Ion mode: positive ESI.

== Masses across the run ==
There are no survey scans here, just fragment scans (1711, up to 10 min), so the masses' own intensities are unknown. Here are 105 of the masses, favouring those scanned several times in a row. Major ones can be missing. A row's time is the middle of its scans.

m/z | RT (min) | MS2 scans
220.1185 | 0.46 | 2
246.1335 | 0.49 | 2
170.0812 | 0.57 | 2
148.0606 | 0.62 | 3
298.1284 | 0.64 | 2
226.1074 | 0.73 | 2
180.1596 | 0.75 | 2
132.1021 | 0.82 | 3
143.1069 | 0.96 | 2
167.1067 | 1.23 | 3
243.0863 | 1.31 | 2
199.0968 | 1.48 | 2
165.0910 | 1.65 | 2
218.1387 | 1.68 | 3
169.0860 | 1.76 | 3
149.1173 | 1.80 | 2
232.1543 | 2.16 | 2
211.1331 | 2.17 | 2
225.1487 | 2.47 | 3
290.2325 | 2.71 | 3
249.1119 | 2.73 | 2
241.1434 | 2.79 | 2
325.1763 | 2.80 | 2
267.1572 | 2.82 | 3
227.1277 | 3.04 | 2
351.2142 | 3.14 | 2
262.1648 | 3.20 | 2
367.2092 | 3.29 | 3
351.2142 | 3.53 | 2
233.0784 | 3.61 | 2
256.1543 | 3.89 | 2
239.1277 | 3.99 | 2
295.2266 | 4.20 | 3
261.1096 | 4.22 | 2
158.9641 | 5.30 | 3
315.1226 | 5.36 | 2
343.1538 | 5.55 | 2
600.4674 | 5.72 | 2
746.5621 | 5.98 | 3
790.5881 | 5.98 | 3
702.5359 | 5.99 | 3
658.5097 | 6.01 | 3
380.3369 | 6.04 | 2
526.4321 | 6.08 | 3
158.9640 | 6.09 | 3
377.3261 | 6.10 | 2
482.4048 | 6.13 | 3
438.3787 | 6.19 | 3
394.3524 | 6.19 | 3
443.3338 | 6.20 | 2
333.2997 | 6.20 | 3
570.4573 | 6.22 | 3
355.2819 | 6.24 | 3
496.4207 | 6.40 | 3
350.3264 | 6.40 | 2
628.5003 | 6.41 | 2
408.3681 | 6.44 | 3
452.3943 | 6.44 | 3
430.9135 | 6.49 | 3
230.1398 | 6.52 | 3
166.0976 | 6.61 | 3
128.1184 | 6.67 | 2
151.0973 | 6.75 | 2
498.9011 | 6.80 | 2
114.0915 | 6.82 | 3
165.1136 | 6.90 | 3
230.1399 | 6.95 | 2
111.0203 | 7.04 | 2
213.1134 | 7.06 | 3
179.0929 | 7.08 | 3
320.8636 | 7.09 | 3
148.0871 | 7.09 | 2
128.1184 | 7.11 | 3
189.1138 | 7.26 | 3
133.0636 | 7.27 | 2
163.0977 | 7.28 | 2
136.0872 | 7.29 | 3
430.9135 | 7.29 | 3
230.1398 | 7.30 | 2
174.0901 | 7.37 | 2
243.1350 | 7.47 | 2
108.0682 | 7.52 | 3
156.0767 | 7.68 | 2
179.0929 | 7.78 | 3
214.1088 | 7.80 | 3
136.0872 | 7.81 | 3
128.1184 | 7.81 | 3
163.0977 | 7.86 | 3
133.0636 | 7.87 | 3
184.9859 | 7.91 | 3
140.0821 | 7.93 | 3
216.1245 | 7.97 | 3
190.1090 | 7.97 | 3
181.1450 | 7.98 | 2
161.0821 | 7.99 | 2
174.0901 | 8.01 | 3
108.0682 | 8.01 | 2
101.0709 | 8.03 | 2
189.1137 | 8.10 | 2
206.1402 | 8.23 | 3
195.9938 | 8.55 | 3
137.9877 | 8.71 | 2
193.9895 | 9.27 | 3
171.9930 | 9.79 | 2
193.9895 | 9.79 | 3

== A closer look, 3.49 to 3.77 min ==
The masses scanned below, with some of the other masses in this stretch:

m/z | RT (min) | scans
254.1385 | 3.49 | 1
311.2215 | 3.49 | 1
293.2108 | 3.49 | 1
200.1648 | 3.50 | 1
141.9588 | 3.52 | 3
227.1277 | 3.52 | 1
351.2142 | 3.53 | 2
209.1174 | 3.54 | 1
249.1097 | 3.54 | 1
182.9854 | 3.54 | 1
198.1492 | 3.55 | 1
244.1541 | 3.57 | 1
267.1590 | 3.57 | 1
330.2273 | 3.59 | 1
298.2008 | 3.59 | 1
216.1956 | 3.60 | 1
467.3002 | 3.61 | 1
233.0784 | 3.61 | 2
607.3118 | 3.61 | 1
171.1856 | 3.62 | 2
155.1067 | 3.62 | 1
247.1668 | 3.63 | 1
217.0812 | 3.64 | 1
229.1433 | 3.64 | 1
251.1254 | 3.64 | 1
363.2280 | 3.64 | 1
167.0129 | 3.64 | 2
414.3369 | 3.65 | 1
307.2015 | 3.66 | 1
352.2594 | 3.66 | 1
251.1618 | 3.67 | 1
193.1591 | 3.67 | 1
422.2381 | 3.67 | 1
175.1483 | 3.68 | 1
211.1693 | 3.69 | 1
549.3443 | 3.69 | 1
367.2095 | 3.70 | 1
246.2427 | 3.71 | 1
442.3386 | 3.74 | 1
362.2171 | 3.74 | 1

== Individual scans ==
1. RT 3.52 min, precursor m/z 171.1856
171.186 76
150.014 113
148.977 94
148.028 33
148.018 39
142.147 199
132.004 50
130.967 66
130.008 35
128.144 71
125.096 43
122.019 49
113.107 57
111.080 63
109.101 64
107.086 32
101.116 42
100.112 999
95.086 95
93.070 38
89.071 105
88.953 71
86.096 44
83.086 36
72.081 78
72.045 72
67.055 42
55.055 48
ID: Likely formula C10H22N2 ([M+H]+, ion C10H23N2+).
Peak assignments:
  171.186 C10H23N2+ (precursor)
  128.144 C8H18N+ (C2H5N lost)
  113.107 C6H13N2+ (C4H10 lost)
  100.112 C6H14N+ (C4H9N lost)
  86.096 C5H12N+ (C5H11N lost)
  72.081 C4H10N+ (C6H13N lost)
  67.055 C5H7+
  55.055 C4H7+ (C6H16N2 lost)

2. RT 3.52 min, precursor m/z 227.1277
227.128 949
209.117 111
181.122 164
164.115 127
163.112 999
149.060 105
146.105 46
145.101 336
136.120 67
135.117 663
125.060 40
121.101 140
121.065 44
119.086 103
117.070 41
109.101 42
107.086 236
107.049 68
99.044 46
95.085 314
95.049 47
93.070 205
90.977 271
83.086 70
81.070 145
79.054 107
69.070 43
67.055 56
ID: The ion is C12H19O4+.
Peak assignments:
  227.128 C12H19O4+ (precursor)
  209.117 C12H17O3+ (H2O lost)
  181.122 C11H17O2+ (CH2O2 lost)
  163.112 C11H15O+ (CH2O2 + H2O lost)
  149.060 C9H9O2+
  145.101 C11H13+
  135.117 C10H15+ (C2H4O4 lost)
  125.060 C7H9O2+ (C5H10O2 lost)
  121.101 C9H13+ (C3H6O4 lost)
  121.065 C8H9O+ (C4H10O3 lost)
  119.086 C9H11+ (C3H8O4 lost)
  117.070 C9H9+
  109.101 C8H13+ (C4H6O4 lost)
  107.086 C8H11+ (C4H8O4 lost)
  107.049 C7H7O+ (C5H12O3 lost)
  99.044 C5H7O2+ (C7H12O2 lost)
  95.085 C7H11+ (C5H8O4 lost)
  95.049 C6H7O+ (C6H12O3 lost)
  93.070 C7H9+ (C5H10O4 lost)
  83.086 C6H11+ (C6H8O4 lost)
  81.070 C6H9+ (C6H10O4 lost)
  79.054 C6H7+ (C6H12O4 lost)
  69.070 C5H9+ (C7H10O4 lost)
  67.055 C5H7+ (C7H12O4 lost)

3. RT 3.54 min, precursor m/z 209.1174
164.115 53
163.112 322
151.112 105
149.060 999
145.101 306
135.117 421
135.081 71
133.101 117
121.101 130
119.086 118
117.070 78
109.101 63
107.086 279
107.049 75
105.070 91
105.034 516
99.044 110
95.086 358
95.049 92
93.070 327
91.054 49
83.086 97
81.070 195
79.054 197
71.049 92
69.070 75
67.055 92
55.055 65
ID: The ion is C12H17O3+.
Peak assignments:
  163.112 C11H15O+ (CH2O2 lost)
  151.112 C10H15O+ (C2H2O2 lost)
  149.060 C9H9O2+ (C3H8O lost)
  145.101 C11H13+ (CH2O2 + H2O lost)
  135.117 C10H15+ (C2H2O3 lost)
  135.081 C9H11O+ (C3H6O2 lost)
  133.101 C10H13+ (C2H4O3 lost)
  121.101 C9H13+ (C3H4O3 lost)
  119.086 C9H11+ (C3H6O3 lost)
  117.070 C9H9+ (C3H8O3 lost)
  109.101 C8H13+ (C4H4O3 lost)
  107.086 C8H11+ (C4H6O3 lost)
  107.049 C7H7O+ (C5H10O2 lost)
  105.070 C8H9+ (C4H8O3 lost)
  105.034 C7H5O+ (C5H12O2 lost)
  99.044 C5H7O2+ (C7H10O lost)
  95.086 C7H11+ (C5H6O3 lost)
  95.049 C6H7O+ (C6H10O2 lost)
  93.070 C7H9+ (C5H8O3 lost)
  91.054 C7H7+ (C5H10O3 lost)
  83.086 C6H11+ (C6H6O3 lost)
  81.070 C6H9+ (C6H8O3 lost)
  79.054 C6H7+ (C6H10O3 lost)
  71.049 C4H7O+ (C8H10O2 lost)
  69.070 C5H9+ (C7H8O3 lost)
  67.055 C5H7+ (C7H10O3 lost)
  55.055 C4H7+ (C8H10O3 lost)

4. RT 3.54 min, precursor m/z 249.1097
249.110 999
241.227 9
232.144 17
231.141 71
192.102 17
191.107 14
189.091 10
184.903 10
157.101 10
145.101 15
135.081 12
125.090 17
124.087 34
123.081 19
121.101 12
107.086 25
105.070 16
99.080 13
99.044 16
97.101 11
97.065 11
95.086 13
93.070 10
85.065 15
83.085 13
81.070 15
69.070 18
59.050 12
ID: Tentative composition C12H18NaO4+. This scan alone may not settle the call.
Peak assignments:
  249.110 C12H18NaO4+ (precursor)
  191.107 C12H15O2+
  189.091 C12H13O2+
  157.101 C12H13+
  145.101 C11H13+
  135.081 C9H11O+ (C3H7NaO3 lost)
  123.081 C8H11O+ (C4H7NaO3 lost)
  121.101 C9H13+ (C3H5NaO4 lost)
  107.086 C8H11+ (C4H7NaO4 lost)
  105.070 C8H9+ (C4H9NaO4 lost)
  99.080 C6H11O+ (C6H7NaO3 lost)
  99.044 C5H7O2+ (C7H11NaO2 lost)
  97.101 C7H13+ (C5H5NaO4 lost)
  97.065 C6H9O+ (C6H9NaO3 lost)
  95.086 C7H11+ (C5H7NaO4 lost)
  93.070 C7H9+ (C5H9NaO4 lost)
  85.065 C5H9O+ (C7H9NaO3 lost)
  83.085 C6H11+ (C6H7NaO4 lost)
  81.070 C6H9+ (C6H9NaO4 lost)
  69.070 C5H9+ (C7H9NaO4 lost)
  59.050 C3H7O+ (C9H11NaO3 lost)

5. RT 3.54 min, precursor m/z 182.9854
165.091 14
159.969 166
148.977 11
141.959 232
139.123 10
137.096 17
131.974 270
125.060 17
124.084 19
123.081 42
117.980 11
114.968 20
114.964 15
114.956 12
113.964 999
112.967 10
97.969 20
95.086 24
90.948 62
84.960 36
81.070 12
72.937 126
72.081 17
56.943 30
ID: Likely inorganic or metal-containing ion.

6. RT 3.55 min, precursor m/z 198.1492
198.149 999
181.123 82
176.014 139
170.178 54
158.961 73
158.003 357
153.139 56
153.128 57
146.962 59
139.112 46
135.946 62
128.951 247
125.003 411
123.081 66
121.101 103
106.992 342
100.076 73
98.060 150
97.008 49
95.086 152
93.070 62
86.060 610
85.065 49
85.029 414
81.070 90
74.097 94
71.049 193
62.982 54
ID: The ion is C11H20NO2+.
Peak assignments:
  198.149 C11H20NO2+ (precursor)
  181.123 C11H17O2+ (NH3 lost)
  153.128 C10H17O+ (CH3NO lost)
  139.112 C9H15O+ (C2H5NO lost)
  123.081 C8H11O+ (C3H9NO lost)
  121.101 C9H13+ (C2H7NO2 lost)
  100.076 C5H10NO+ (C6H10O lost)
  98.060 C5H8NO+ (C6H12O lost)
  95.086 C7H11+ (C4H9NO2 lost)
  93.070 C7H9+ (C4H11NO2 lost)
  86.060 C4H8NO+ (C7H12O lost)
  85.065 C5H9O+ (C6H11NO lost)
  85.029 C4H5O2+ (C7H15N lost)
  81.070 C6H9+ (C5H11NO2 lost)
  74.097 C4H12N+ (C7H8O2 lost)
  71.049 C4H7O+ (C7H13NO lost)

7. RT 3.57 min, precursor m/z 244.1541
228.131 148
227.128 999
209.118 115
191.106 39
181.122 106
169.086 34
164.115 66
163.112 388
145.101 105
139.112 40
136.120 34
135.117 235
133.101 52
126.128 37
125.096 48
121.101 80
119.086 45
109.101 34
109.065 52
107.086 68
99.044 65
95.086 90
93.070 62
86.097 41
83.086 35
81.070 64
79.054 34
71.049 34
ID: The ion is C12H22NO4+.
Peak assignments:
  227.128 C12H19O4+ (NH3 lost)
  209.118 C12H17O3+ (H2O + NH3 lost)
  181.122 C11H17O2+ (CH5NO2 lost)
  163.112 C11H15O+
  145.101 C11H13+
  135.117 C10H15+ (C2H7NO4 lost)
  133.101 C10H13+
  125.096 C8H13O+ (C4H9NO3 lost)
  121.101 C9H13+ (C3H9NO4 lost)
  119.086 C9H11+
  109.065 C7H9O+ (C5H13NO3 lost)
  107.086 C8H11+ (C4H11NO4 lost)
  99.044 C5H7O2+ (C7H15NO2 lost)
  95.086 C7H11+ (C5H11NO4 lost)
  93.070 C7H9+ (C5H13NO4 lost)
  81.070 C6H9+ (C6H13NO4 lost)

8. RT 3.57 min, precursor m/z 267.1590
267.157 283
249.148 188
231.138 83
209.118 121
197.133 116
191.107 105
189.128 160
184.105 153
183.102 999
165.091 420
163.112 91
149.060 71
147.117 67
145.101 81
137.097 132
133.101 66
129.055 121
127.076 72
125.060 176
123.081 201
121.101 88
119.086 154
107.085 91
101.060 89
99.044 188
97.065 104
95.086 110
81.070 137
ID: The ion is C15H23O4+.
Peak assignments:
  267.157 C15H23O4+ (precursor)
  249.148 C15H21O3+ (H2O lost)
  231.138 C15H19O2+ (2 H2O lost)
  209.118 C12H17O3+ (C3H6O lost)
  191.107 C12H15O2+ (C3H8O2 lost)
  189.128 C13H17O+ (C2H6O3 lost)
  183.102 C10H15O3+ (C5H8O lost)
  165.091 C10H13O2+ (C5H10O2 lost)
  163.112 C11H15O+ (C4H8O3 lost)
  149.060 C9H9O2+ (C6H14O2 lost)
  147.117 C11H15+ (C4H8O4 lost)
  145.101 C11H13+ (C4H10O4 lost)
  137.097 C9H13O+ (C6H10O3 lost)
  133.101 C10H13+ (C5H10O4 lost)
  129.055 C6H9O3+ (C9H14O lost)
  127.076 C7H11O2+ (C8H12O2 lost)
  125.060 C7H9O2+ (C8H14O2 lost)
  123.081 C8H11O+ (C7H12O3 lost)
  121.101 C9H13+ (C6H10O4 lost)
  119.086 C9H11+ (C6H12O4 lost)
  107.085 C8H11+ (C7H12O4 lost)
  101.060 C5H9O2+ (C10H14O2 lost)
  99.044 C5H7O2+ (C10H16O2 lost)
  97.065 C6H9O+ (C9H14O3 lost)
  95.086 C7H11+ (C8H12O4 lost)
  81.070 C6H9+ (C9H14O4 lost)

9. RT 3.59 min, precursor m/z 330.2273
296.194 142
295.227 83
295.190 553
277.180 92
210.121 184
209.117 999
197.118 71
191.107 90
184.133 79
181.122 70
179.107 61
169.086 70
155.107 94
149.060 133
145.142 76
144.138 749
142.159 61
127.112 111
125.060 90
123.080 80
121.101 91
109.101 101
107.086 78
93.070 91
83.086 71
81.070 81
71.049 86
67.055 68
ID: The ion is C17H32NO5+.
Peak assignments:
  295.190 C17H27O4+ (H2O + NH3 lost)
  277.180 C17H25O3+ (2 H2O + NH3 lost)
  197.118 C11H17O3+ (C6H15NO2 lost)
  184.133 C10H18NO2+ (C7H14O3 lost)
  181.122 C11H17O2+ (C6H15NO3 lost)
  179.107 C11H15O2+
  169.086 C9H13O3+ (C8H19NO2 lost)
  155.107 C9H15O2+ (C8H17NO3 lost)
  149.060 C9H9O2+
  127.112 C8H15O+
  125.060 C7H9O2+
  123.080 C8H11O+
  121.101 C9H13+
  109.101 C8H13+
  107.086 C8H11+
  93.070 C7H9+
  83.086 C6H11+
  81.070 C6H9+
  71.049 C4H7O+
  67.055 C5H7+

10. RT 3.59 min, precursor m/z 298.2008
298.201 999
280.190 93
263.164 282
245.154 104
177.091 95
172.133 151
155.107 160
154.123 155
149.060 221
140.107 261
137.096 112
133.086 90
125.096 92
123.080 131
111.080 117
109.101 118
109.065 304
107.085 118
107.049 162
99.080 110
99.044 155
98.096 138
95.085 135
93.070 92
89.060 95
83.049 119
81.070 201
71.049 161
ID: The ion is C16H28NO4+.
Peak assignments:
  298.201 C16H28NO4+ (precursor)
  280.190 C16H26NO3+ (H2O lost)
  263.164 C16H23O3+ (H2O + NH3 lost)
  245.154 C16H21O2+ (2 H2O + NH3 lost)
  172.133 C9H18NO2+ (C7H10O2 lost)
  155.107 C9H15O2+ (C7H13NO2 lost)
  154.123 C9H16NO+ (C7H12O3 lost)
  149.060 C9H9O2+
  140.107 C8H14NO+ (C8H14O3 lost)
  137.096 C9H13O+ (C7H15NO3 lost)
  125.096 C8H13O+ (C8H15NO3 lost)
  123.080 C8H11O+ (C8H17NO3 lost)
  111.080 C7H11O+ (C9H17NO3 lost)
  109.101 C8H13+ (C8H15NO4 lost)
  109.065 C7H9O+ (C9H19NO3 lost)
  107.085 C8H11+ (C8H17NO4 lost)
  107.049 C7H7O+ (C9H21NO3 lost)
  99.080 C6H11O+ (C10H17NO3 lost)
  99.044 C5H7O2+ (C11H21NO2 lost)
  98.096 C6H12N+
  95.085 C7H11+
  93.070 C7H9+
  83.049 C5H7O+
  81.070 C6H9+
  71.049 C4H7O+

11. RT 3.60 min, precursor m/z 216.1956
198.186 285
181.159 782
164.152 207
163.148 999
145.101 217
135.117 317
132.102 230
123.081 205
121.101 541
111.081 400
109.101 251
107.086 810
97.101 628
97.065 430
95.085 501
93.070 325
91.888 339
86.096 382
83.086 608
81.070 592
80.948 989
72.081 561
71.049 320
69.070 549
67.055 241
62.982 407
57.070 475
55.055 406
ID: The ion is C12H26NO2+.
Structure candidates for C12H25NO2 [M+H]+, most likely first:
  12-hydroxydodecanamide, NC(=O)CCCCCCCCCCCO: 15%
  3-hydroxydodecanamide, CCCCCCCCCC(O)CC(N)=O: 7%
  not listed: 78%
Peak assignments:
  198.186 C12H24NO+ (H2O lost)
  181.159 C12H21O+ (H2O + NH3 lost)
  163.148 C12H19+ (2 H2O + NH3 lost)
  135.117 C10H15+
  132.102 C6H14NO2+ (C6H12 lost)
  121.101 C9H13+
  111.081 C7H11O+
  109.101 C8H13+
  107.086 C8H11+
  97.101 C7H13+ (C5H13NO2 lost)
  97.065 C6H9O+
  95.085 C7H11+
  93.070 C7H9+
  86.096 C5H12N+ (C7H14O2 lost)
  83.086 C6H11+ (C6H15NO2 lost)
  81.070 C6H9+
  72.081 C4H10N+ (C8H16O2 lost)
  71.049 C4H7O+ (C8H19NO lost)
  69.070 C5H9+ (C7H17NO2 lost)
  67.055 C5H7+
  57.070 C4H9+ (C8H17NO2 lost)
  55.055 C4H7+ (C8H19NO2 lost)

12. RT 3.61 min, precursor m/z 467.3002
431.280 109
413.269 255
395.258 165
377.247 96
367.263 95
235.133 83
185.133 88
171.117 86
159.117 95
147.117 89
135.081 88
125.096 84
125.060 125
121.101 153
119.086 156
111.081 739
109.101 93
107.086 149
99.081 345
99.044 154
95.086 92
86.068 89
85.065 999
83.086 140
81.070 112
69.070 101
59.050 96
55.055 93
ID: Likely formula C26H42O7 ([M+H]+, ion C26H43O7+).
Peak assignments:
  431.280 C26H39O5+ (2 H2O lost)
  413.269 C26H37O4+ (3 H2O lost)
  395.258 C26H35O3+
  377.247 C26H33O2+
  367.263 C25H35O2+
  235.133 C14H19O3+
  185.133 C14H17+
  171.117 C13H15+
  159.117 C12H15+
  147.117 C11H15+
  135.081 C9H11O+
  125.096 C8H13O+
  125.060 C7H9O2+
  121.101 C9H13+
  119.086 C9H11+
  111.081 C7H11O+
  109.101 C8H13+
  107.086 C8H11+
  99.081 C6H11O+
  99.044 C5H7O2+
  95.086 C7H11+
  85.065 C5H9O+
  83.086 C6H11+
  81.070 C6H9+
  69.070 C5H9+
  59.050 C3H7O+
  55.055 C4H7+

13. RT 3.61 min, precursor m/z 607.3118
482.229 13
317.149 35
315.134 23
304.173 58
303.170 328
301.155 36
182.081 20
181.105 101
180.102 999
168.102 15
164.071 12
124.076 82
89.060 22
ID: Tentative composition C33H43N4O7+. Class: Tetrapyrroles and derivatives.
Peak assignments:
  303.170 C17H23N2O3+
  180.102 C10H14NO2+
  124.076 C7H10NO+

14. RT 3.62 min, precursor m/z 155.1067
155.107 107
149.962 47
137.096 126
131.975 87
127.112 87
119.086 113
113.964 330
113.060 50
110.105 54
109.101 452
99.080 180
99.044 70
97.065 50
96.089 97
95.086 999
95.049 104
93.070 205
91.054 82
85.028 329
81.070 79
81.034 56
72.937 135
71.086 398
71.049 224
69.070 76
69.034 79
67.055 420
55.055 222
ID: The ion is C9H15O2+.
Peak assignments:
  155.107 C9H15O2+ (precursor)
  137.096 C9H13O+ (H2O lost)
  127.112 C8H15O+ (CO lost)
  119.086 C9H11+ (2 H2O lost)
  113.060 C6H9O2+ (C3H6 lost)
  109.101 C8H13+ (CH2O2 lost)
  99.080 C6H11O+ (C3H4O lost)
  99.044 C5H7O2+ (C4H8 lost)
  97.065 C6H9O+ (C3H6O lost)
  95.086 C7H11+ (C2H4O2 lost)
  95.049 C6H7O+ (C3H8O lost)
  93.070 C7H9+ (C2H6O2 lost)
  91.054 C7H7+
  85.028 C4H5O2+ (C5H10 lost)
  81.070 C6H9+ (C3H6O2 lost)
  81.034 C5H5O+ (C4H10O lost)
  71.086 C5H11+ (C4H4O2 lost)
  71.049 C4H7O+ (C5H8O lost)
  69.070 C5H9+ (C4H6O2 lost)
  69.034 C4H5O+ (C5H10O lost)
  67.055 C5H7+ (C4H8O2 lost)
  55.055 C4H7+ (C5H8O2 lost)

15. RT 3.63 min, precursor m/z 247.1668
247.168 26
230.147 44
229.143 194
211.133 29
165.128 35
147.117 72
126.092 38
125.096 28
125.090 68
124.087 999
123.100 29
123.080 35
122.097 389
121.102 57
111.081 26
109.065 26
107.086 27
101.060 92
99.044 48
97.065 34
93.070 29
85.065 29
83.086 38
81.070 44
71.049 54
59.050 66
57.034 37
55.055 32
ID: Tentative composition C16H23O2+.

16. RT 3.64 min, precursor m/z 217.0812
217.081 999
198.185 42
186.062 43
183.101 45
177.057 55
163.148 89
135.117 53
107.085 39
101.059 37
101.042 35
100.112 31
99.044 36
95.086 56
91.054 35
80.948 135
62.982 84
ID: Small ions: 101.059 C5H9O2+, 99.044 C5H7O2+, 91.054 C7H7+. Often a marker: 91.054 (benzyl or tropylium); isomers are possible.

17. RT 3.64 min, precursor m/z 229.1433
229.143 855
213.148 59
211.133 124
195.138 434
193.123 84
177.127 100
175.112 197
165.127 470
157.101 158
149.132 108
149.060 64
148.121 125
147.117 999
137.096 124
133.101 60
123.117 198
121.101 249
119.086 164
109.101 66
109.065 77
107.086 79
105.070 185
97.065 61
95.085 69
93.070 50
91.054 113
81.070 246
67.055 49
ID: [M+H]+ of C12H20O4. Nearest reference: FA 12:2;O2; the fit is partial.
Peak assignments:
  229.143 C12H21O4+ (precursor)
  193.123 C12H17O2+ (2 H2O lost)
  175.112 C12H15O+ (3 H2O lost)
  165.127 C11H17O+ (CH2O2 + H2O lost)
  157.101 C12H13+
  147.117 C11H15+
  133.101 C10H13+
  123.117 C9H15+ (C3H6O4 lost)
  121.101 C9H13+ (C3H8O4 lost)
  119.086 C9H11+
  109.101 C8H13+ (C4H8O4 lost)
  109.065 C7H9O+ (C5H12O3 lost)
  107.086 C8H11+ (C4H10O4 lost)
  105.070 C8H9+
  97.065 C6H9O+ (C6H12O3 lost)
  95.085 C7H11+ (C5H10O4 lost)
  93.070 C7H9+ (C5H12O4 lost)
  91.054 C7H7+
  81.070 C6H9+ (C6H12O4 lost)
  67.055 C5H7+ (C7H14O4 lost)

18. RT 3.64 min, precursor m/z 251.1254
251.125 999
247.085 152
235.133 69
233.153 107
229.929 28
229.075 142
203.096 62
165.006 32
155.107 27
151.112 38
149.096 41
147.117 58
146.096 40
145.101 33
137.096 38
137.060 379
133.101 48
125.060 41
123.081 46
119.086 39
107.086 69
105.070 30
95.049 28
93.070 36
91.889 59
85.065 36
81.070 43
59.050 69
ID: Comes out with scan 17, and together they fit one molecule, C12H20O4, as [M+H]+ there and [M+Na]+ here. So this ion is probably C12H20NaO4+.
Peak assignments:
  251.125 C12H20NaO4+ (precursor)
  155.107 C9H15O2+ (C3H5NaO2 lost)
  151.112 C10H15O+ (C2H5NaO3 lost)
  149.096 C10H13O+
  147.117 C11H15+
  145.101 C11H13+
  137.096 C9H13O+ (C3H7NaO3 lost)
  137.060 C8H9O2+
  133.101 C10H13+
  125.060 C7H9O2+ (C5H11NaO2 lost)
  123.081 C8H11O+ (C4H9NaO3 lost)
  119.086 C9H11+
  107.086 C8H11+ (C4H9NaO4 lost)
  105.070 C8H9+
  95.049 C6H7O+ (C6H13NaO3 lost)
  93.070 C7H9+ (C5H11NaO4 lost)
  85.065 C5H9O+ (C7H11NaO3 lost)
  81.070 C6H9+ (C6H11NaO4 lost)
  59.050 C3H7O+ (C9H13NaO3 lost)

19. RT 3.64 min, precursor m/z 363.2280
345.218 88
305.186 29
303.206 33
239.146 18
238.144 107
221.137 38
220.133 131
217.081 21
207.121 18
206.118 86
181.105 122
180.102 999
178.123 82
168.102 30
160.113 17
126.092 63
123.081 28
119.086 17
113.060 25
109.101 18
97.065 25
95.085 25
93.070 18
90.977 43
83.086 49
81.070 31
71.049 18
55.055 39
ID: Likely formula C20H30N2O4 ([M+H]+, ion C20H31N2O4+). This scan alone may not settle the call.
Peak assignments:
  345.218 C20H29N2O3+ (H2O lost)
  238.144 C13H20NO3+ (C7H11NO lost)
  220.133 C13H18NO2+ (C7H13NO2 lost)
  206.118 C12H16NO2+ (C8H15NO2 lost)
  180.102 C10H14NO2+ (C10H17NO2 lost)
  178.123 C11H16NO+ (C9H15NO3 lost)
  126.092 C7H12NO+
  83.086 C6H11+

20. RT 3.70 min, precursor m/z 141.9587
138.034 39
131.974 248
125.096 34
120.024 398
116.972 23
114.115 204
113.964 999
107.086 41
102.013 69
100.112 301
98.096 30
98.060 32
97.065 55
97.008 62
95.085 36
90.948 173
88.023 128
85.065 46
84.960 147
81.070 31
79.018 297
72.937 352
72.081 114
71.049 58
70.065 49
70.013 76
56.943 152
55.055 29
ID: Reads as iron adduct ion (FeC3H4NO2+).

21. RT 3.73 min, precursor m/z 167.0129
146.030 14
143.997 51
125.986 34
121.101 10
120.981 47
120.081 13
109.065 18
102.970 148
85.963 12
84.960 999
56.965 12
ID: Likely inorganic or metal-containing ion.

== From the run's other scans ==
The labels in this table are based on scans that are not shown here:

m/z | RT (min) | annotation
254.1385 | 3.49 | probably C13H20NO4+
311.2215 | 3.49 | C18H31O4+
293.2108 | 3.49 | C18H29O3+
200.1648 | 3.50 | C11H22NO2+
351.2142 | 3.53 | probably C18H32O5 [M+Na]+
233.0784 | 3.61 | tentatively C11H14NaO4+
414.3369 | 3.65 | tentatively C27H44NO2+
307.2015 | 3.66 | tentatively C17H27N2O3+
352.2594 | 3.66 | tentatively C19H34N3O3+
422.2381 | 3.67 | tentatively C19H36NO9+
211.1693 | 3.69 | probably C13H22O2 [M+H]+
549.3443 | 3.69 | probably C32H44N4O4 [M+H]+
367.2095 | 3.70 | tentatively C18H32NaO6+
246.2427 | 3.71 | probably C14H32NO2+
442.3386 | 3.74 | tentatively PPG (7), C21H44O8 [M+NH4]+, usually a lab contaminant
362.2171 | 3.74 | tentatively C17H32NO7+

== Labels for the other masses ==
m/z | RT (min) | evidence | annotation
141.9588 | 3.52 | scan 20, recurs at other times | probably an iron adduct ion (perhaps background, or a peak's tail)
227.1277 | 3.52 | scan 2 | C12H19O4+
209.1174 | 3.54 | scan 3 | C12H17O3+
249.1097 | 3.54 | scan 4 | tentatively C12H18NaO4+
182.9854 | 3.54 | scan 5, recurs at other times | probably an inorganic or metal-containing ion (perhaps background, or a peak's tail)
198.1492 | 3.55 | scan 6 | C11H20NO2+
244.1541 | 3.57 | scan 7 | C12H22NO4+
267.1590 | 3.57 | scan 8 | C15H23O4+
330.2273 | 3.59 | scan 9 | C17H32NO5+
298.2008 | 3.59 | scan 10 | C16H28NO4+
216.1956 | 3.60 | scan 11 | C12H26NO2+
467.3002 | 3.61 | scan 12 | probably C26H42O7 [M+H]+
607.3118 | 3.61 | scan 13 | tentatively C33H43N4O7+
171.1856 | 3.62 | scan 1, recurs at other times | probably C10H22N2 [M+H]+ (perhaps background, or a peak's tail)
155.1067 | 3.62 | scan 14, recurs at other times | C9H15O2+ (perhaps background, or a peak's tail)
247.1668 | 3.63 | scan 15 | tentatively C16H23O2+
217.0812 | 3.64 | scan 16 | no label
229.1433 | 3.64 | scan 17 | tentatively FA 12:2;O2 or an isomer, C12H20O4 [M+H]+
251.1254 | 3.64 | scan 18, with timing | probably [M+Na]+ of the molecule that gives 229.1433 (tentatively FA 12:2;O2 or an isomer)
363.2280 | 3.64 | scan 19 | probably C20H30N2O4 [M+H]+
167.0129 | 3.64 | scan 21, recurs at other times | probably an inorganic or metal-containing ion (perhaps background, or a peak's tail)
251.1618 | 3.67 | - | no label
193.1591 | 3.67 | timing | probably [M+H-H2O]+ of the molecule that gives 211.1693 (C13H22O2)
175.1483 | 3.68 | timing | probably [M+H-2H2O]+ of the molecule that gives 211.1693 (C13H22O2)

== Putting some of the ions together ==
- At 3.64 min, 2 masses probably come from one molecule, tentatively FA 12:2;O2 or an isomer (C12H20O4): 229.1433 [M+H]+ and 251.1254 [M+Na]+.
- At 3.69 min, 3 masses probably come from one molecule, C13H22O2: 211.1693 [M+H]+, 193.1591 [M+H-H2O]+ and 175.1483 [M+H-2H2O]+.